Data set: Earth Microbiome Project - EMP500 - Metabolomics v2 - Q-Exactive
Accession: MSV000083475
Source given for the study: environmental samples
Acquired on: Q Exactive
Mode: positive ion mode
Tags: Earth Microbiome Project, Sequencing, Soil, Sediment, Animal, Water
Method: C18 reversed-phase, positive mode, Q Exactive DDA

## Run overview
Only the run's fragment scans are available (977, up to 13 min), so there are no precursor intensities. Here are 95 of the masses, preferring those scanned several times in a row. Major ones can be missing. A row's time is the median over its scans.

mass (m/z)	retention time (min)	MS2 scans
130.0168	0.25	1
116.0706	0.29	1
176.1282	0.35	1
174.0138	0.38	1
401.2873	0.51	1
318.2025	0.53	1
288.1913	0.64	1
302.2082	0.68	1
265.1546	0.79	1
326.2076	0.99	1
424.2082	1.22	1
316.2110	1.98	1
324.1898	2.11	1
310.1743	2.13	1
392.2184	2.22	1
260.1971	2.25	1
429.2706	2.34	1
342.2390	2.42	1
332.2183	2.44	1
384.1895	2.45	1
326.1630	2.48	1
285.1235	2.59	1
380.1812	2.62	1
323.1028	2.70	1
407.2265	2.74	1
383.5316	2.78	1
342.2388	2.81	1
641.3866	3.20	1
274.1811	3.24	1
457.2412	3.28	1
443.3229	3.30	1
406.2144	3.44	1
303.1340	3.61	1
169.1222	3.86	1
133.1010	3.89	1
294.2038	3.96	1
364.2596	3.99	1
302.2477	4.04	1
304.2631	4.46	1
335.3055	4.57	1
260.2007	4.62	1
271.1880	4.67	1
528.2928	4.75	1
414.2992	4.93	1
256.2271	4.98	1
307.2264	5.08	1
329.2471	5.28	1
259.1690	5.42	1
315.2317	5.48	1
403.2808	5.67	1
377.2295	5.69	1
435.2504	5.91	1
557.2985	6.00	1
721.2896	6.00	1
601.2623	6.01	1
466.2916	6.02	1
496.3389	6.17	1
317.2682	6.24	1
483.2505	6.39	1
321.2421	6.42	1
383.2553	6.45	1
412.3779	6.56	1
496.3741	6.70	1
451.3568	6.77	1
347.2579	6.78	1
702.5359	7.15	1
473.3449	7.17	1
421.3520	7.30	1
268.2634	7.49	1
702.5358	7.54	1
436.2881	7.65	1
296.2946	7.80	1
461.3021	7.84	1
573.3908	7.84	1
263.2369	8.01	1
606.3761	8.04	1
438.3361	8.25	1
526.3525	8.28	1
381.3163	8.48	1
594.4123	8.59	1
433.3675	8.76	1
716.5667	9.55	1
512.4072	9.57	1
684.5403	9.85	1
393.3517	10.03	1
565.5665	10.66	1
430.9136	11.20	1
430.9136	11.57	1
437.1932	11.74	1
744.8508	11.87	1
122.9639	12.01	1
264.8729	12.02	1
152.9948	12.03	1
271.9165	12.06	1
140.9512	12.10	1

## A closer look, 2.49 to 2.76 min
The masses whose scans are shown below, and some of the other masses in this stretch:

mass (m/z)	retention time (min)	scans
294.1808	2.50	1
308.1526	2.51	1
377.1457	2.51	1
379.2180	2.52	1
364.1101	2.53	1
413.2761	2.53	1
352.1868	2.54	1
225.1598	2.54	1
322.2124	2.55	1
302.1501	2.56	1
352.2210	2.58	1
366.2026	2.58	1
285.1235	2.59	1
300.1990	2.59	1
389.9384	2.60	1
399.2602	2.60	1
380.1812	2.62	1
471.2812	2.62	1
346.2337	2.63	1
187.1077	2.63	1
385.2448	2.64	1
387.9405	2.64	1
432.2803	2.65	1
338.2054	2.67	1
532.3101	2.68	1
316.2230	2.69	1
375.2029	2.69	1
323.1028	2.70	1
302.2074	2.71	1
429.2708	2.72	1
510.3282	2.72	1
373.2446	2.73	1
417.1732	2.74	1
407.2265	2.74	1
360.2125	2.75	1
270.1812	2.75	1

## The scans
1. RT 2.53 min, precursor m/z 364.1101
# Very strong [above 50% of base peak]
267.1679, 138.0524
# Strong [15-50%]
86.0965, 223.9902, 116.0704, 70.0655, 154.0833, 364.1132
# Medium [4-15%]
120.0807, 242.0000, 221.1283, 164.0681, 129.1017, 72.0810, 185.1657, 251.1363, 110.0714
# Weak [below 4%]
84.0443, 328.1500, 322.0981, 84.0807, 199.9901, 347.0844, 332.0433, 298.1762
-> Small ions: 120.0807 C8H10N+, 116.0704 C5H10NO2+, 86.0965 C5H12N+, 72.0810 C4H10N+, 70.0655 C4H8N+.

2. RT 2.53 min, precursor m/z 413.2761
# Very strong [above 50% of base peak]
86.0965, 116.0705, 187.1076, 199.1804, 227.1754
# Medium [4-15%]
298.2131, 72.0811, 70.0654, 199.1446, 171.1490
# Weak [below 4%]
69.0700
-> Fragments: 199.1804 C11H23N2O+, 187.1076 C8H15N2O3+, 116.0705 C5H10NO2+, 86.0965 C5H12N+. Ion C20H37N4O5+, likely [M+H]+ of C20H36N4O5; structure open. Class: Polypeptides.
Candidates for C20H36N4O5 [M+H]+, with the chance of each: CC(C)CC(N)C(=O)NC(CC(C)C)C(=O)NC(C)C(=O)N1CCCC1C(=O)O: 0.18; CCC(C)C(N)C(=O)NC(CC(C)C)C(=O)NC(C)C(=O)N1CCCC1C(=O)O: 0.04; CCC(C)C(NC(=O)C(N)CC(C)C)C(=O)NC(C)C(=O)N1CCCC1C(=O)O (in silico): 0.04; other: 0.74

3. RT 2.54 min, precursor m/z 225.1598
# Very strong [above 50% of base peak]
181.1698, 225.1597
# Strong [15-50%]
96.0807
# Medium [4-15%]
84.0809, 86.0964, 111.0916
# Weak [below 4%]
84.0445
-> Assigned product ions: 181.1698 C11H21N2+, 111.0916 C6H11N2+, 96.0807 C6H10N+, 86.0964 C5H12N+, 84.0809 C5H10N+. Ion formula probably C12H21N2O2+.

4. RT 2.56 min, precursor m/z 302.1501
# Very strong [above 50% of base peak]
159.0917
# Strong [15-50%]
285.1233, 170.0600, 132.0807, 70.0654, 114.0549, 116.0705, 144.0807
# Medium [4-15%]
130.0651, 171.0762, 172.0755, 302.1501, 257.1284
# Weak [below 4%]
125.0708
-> Losses: H3N (ammonia) to 285.1233. Diagnostic: 159.0917 tryptophan immonium. C16H19N3O3, [M+H]+: trp-pro or an isomer (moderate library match). NC(Cc1c[nH]c2ccccc12)C(=O)N1CCCC1C(=O)O

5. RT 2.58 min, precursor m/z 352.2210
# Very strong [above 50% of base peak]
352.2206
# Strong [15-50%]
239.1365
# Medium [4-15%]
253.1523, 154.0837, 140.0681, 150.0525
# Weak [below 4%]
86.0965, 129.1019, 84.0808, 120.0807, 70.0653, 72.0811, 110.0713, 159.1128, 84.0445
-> Ion C16H31N3NaO4+, likely [M+Na]+ of C16H31N3O4; structure open.

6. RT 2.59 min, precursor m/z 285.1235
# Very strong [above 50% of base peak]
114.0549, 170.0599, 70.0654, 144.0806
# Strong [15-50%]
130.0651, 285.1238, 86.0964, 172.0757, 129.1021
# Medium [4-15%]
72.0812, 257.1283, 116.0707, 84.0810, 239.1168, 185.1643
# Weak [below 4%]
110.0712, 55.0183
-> Appears at about the same time as scan 4, and the two masses fit one molecule, C16H19N3O3, as [M+H]+ there and [M+H-NH3]+ here. The ion is then C16H17N2O3+.

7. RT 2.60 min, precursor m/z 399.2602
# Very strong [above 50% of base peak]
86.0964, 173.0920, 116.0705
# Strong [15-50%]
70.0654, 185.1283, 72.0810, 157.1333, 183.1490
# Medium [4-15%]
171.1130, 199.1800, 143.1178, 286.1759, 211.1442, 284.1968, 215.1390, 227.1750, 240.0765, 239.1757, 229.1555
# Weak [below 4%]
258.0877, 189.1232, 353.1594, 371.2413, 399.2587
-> Assigned ions: 173.0920 C7H13N2O3+, 116.0705 C5H10NO2+, 86.0964 C5H12N+. Ion C19H35N4O5+, likely [M+H]+ of C19H34N4O5; structure open.
Candidates for C19H34N4O5 [M+H]+, with the chance of each: CCC(C)C(N)C(=O)NC(C)C(=O)NC(C(=O)N1CCCC1C(=O)O)C(C)C: 0.05; CC(C)CC(NC(=O)C(C)N)C(=O)NC(C(=O)N1CCCC1C(=O)O)C(C)C (in silico): 0.03; CCC(C)C(NC(=O)C(C)N)C(=O)NC(C(=O)N1CCCC1C(=O)O)C(C)C (in silico): 0.03; other: 0.89

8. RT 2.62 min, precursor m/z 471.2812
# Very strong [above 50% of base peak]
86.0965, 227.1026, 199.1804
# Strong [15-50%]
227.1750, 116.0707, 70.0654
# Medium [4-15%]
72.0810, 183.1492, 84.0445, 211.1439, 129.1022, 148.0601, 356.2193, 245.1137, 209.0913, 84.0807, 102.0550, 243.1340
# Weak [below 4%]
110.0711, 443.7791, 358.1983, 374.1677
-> Fragment formulas: 227.1026 C10H15N2O4+, 86.0965 C5H12N+. Ion C22H39N4O7+, likely [M+H]+ of C22H38N4O7; structure open.

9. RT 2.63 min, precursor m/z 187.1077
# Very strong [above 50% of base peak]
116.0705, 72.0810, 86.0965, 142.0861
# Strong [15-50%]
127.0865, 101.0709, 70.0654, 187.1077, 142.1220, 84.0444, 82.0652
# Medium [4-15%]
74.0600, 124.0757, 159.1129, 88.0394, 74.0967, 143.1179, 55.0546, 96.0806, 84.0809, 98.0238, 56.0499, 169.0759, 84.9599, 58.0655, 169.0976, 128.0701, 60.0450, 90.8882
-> Ion formula probably C8H15N2O3+. This spectrum alone may not be enough to confirm it.

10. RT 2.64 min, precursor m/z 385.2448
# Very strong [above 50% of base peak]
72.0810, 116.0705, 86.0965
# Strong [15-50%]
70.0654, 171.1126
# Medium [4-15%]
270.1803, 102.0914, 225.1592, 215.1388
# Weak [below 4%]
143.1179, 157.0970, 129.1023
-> Ion C18H33N4O5+, likely [M+H]+ of C18H32N4O5; structure open.

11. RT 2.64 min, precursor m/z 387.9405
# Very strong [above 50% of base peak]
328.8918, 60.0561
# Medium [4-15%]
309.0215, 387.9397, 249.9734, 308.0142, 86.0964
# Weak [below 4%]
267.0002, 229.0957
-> Fragment formulas: 328.8918 C10H7Br2N2O+, 308.0142 C11H11BrN5O+. Ion C11H12Br2N5O+, likely [M+H]+ of C11H11Br2N5O; structure open. Class: Carboxylic acids and derivatives.
Candidates for C11H11Br2N5O [M+H]+, with the chance of each: cylindradine A, NC1=NC2c3[nH]c(Br)c(Br)c3C(=O)N3CCCC23N1: 0.17; Dibromoisophakellin, N=C1NC2c3c([nH]c(Br)c3Br)C(=O)N3CCCC23N1: 0.13; Dibromophakellin - CASMI2016 Category 1 - Challenge 6, NC1=NC2n3c(cc(Br)c3Br)C(=O)N3CCCC23N1: 0.06; other: 0.64

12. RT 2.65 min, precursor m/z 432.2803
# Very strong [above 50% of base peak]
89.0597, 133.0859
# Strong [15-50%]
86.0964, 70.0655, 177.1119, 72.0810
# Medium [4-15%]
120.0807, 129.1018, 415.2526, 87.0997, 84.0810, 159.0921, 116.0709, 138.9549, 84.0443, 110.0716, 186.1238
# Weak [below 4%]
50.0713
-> Assigned ions: 415.2526 C18H39O10+, 177.1119 C8H17O4+, 133.0859 C6H13O3+, 89.0597 C4H9O2+. Ion formula C18H42NO10+; adduct and structure open. Class: Organooxygen compounds.

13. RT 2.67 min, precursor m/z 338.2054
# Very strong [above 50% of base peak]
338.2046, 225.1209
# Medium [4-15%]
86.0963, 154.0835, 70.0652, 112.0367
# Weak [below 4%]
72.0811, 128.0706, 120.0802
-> Peaks explained: 225.1209 C9H18N2NaO3+, 86.0963 C5H12N+. Ion C15H29N3NaO4+, likely [M+Na]+ of C15H29N3O4; structure open.

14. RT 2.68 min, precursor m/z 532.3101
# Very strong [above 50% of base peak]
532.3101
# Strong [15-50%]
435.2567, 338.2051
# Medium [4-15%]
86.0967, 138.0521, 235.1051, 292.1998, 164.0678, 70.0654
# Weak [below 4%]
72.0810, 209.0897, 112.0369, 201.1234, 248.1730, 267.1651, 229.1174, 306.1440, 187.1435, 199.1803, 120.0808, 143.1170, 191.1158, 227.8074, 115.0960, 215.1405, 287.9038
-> Peaks explained: 435.2567 C20H36N4NaO5+, 338.2051 C15H29N3NaO4+, 86.0967 C5H12N+. Ion C25H43N5NaO6+, likely [M+Na]+ of C25H43N5O6; structure open. Class: Polypeptides.

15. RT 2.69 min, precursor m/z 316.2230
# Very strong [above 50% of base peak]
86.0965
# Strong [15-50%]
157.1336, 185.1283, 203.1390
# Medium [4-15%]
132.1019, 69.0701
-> Appears at about the same time as scan 13, and together they fit one molecule, C15H29N3O4, as [M+Na]+ there and [M+H]+ here. That would make the ion C15H30N3O4+.
Candidates for C15H29N3O4 [M+H]+, with the chance of each: Leu-Ala-Leu, CC(C)CC(N)C(=O)NC(C)C(=O)NC(CC(C)C)C(=O)O: 0.13; other: 0.87

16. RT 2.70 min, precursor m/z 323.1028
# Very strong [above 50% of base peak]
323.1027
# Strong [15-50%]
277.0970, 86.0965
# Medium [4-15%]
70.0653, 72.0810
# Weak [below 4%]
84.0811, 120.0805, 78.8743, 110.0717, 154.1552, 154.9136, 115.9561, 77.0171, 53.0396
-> Assigned ions: 277.0970 C17H13N2O2+, 120.0805 C8H10N+, 70.0653 C4H8N+. Ion formula probably C18H15N2O4+.

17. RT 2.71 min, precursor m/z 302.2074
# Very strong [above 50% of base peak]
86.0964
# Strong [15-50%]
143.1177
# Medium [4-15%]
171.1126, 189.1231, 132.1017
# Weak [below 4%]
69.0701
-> Ion C14H28N3O4+, likely [M+H]+ of C14H27N3O4; structure open.
Candidates for C14H27N3O4 [M+H]+, with the chance of each: CC(C)CC(N)C(=O)NCC(=O)NC(CC(C)C)C(=O)O: 0.13; Leu-Gly-Ile, CCC(C)C(NC(=O)CNC(=O)C(N)CC(C)C)C(=O)O: 0.08; Ile-Gly-Leu, CCC(C)C(N)C(=O)NCC(=O)NC(CC(C)C)C(=O)O: 0.07; Ile-Gly-Ile, CCC(C)C(N)C(=O)NCC(=O)NC(C(=O)O)C(C)CC: 0.05; other: 0.67

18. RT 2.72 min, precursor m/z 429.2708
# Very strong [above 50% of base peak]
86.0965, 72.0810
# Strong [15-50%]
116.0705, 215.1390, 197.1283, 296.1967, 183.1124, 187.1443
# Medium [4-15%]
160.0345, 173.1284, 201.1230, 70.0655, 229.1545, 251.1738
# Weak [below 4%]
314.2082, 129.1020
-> Ion formula C20H37N4O6+; adduct and structure open.

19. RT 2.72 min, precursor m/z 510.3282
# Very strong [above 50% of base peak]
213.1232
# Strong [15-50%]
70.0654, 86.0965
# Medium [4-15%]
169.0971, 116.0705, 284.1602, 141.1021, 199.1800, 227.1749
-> Comes out with scan 14, and the two masses fit one molecule, C25H43N5O6, as [M+Na]+ there and [M+H]+ here. The ion is then C25H44N5O6+.

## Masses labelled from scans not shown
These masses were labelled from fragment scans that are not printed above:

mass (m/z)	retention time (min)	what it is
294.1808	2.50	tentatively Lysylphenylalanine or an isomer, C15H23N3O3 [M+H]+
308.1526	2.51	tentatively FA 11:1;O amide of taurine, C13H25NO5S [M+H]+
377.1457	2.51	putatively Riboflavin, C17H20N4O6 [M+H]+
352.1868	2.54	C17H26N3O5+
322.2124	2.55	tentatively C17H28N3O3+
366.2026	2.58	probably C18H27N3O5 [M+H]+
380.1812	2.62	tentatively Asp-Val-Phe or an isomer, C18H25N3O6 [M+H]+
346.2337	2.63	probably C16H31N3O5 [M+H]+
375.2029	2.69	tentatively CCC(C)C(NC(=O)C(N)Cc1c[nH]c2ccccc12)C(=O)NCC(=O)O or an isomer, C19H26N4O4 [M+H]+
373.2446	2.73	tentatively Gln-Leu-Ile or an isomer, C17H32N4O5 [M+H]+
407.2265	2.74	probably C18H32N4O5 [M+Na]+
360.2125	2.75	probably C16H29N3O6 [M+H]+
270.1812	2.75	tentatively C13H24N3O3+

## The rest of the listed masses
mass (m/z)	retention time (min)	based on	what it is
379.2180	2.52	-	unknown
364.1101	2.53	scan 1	unknown
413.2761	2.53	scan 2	probably C20H36N4O5 [M+H]+
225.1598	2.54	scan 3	tentatively C12H21N2O2+
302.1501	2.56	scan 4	tentatively trp-pro or an isomer, C16H19N3O3 [M+H]+
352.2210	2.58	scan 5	probably C16H31N3O4 [M+Na]+
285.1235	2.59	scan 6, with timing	probably [M+H-NH3]+ of the molecule that gives 302.1501 (tentatively trp-pro or an isomer)
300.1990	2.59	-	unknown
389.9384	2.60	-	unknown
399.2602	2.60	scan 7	probably C19H34N4O5 [M+H]+
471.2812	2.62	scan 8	probably C22H38N4O7 [M+H]+
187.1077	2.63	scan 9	tentatively C8H15N2O3+
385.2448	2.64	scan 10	probably C18H32N4O5 [M+H]+
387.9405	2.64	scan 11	probably C11H11Br2N5O [M+H]+
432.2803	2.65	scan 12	C18H42NO10+
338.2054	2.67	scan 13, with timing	probably [M+Na]+ of the molecule that gives 316.2230 (C15H29N3O4)
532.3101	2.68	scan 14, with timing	probably [M+Na]+ of the molecule that gives 510.3282 (C25H43N5O6)
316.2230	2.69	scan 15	probably C15H29N3O4 [M+H]+
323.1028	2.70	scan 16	tentatively C18H15N2O4+
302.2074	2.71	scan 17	probably C14H27N3O4 [M+H]+
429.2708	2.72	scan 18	C20H37N4O6+
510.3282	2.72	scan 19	probably C25H43N5O6 [M+H]+
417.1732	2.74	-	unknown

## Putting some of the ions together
- At 2.56 min, 2 masses probably come from one molecule, tentatively trp-pro or an isomer (C16H19N3O3): 302.1501 [M+H]+ and 285.1235 [M+H-NH3]+.
- At 2.69 min, 2 masses probably come from one molecule, C15H29N3O4: 316.2230 [M+H]+ and 338.2054 [M+Na]+.
- At 2.72 min, 2 masses probably come from one molecule, C25H43N5O6: 510.3282 [M+H]+ and 532.3101 [M+Na]+.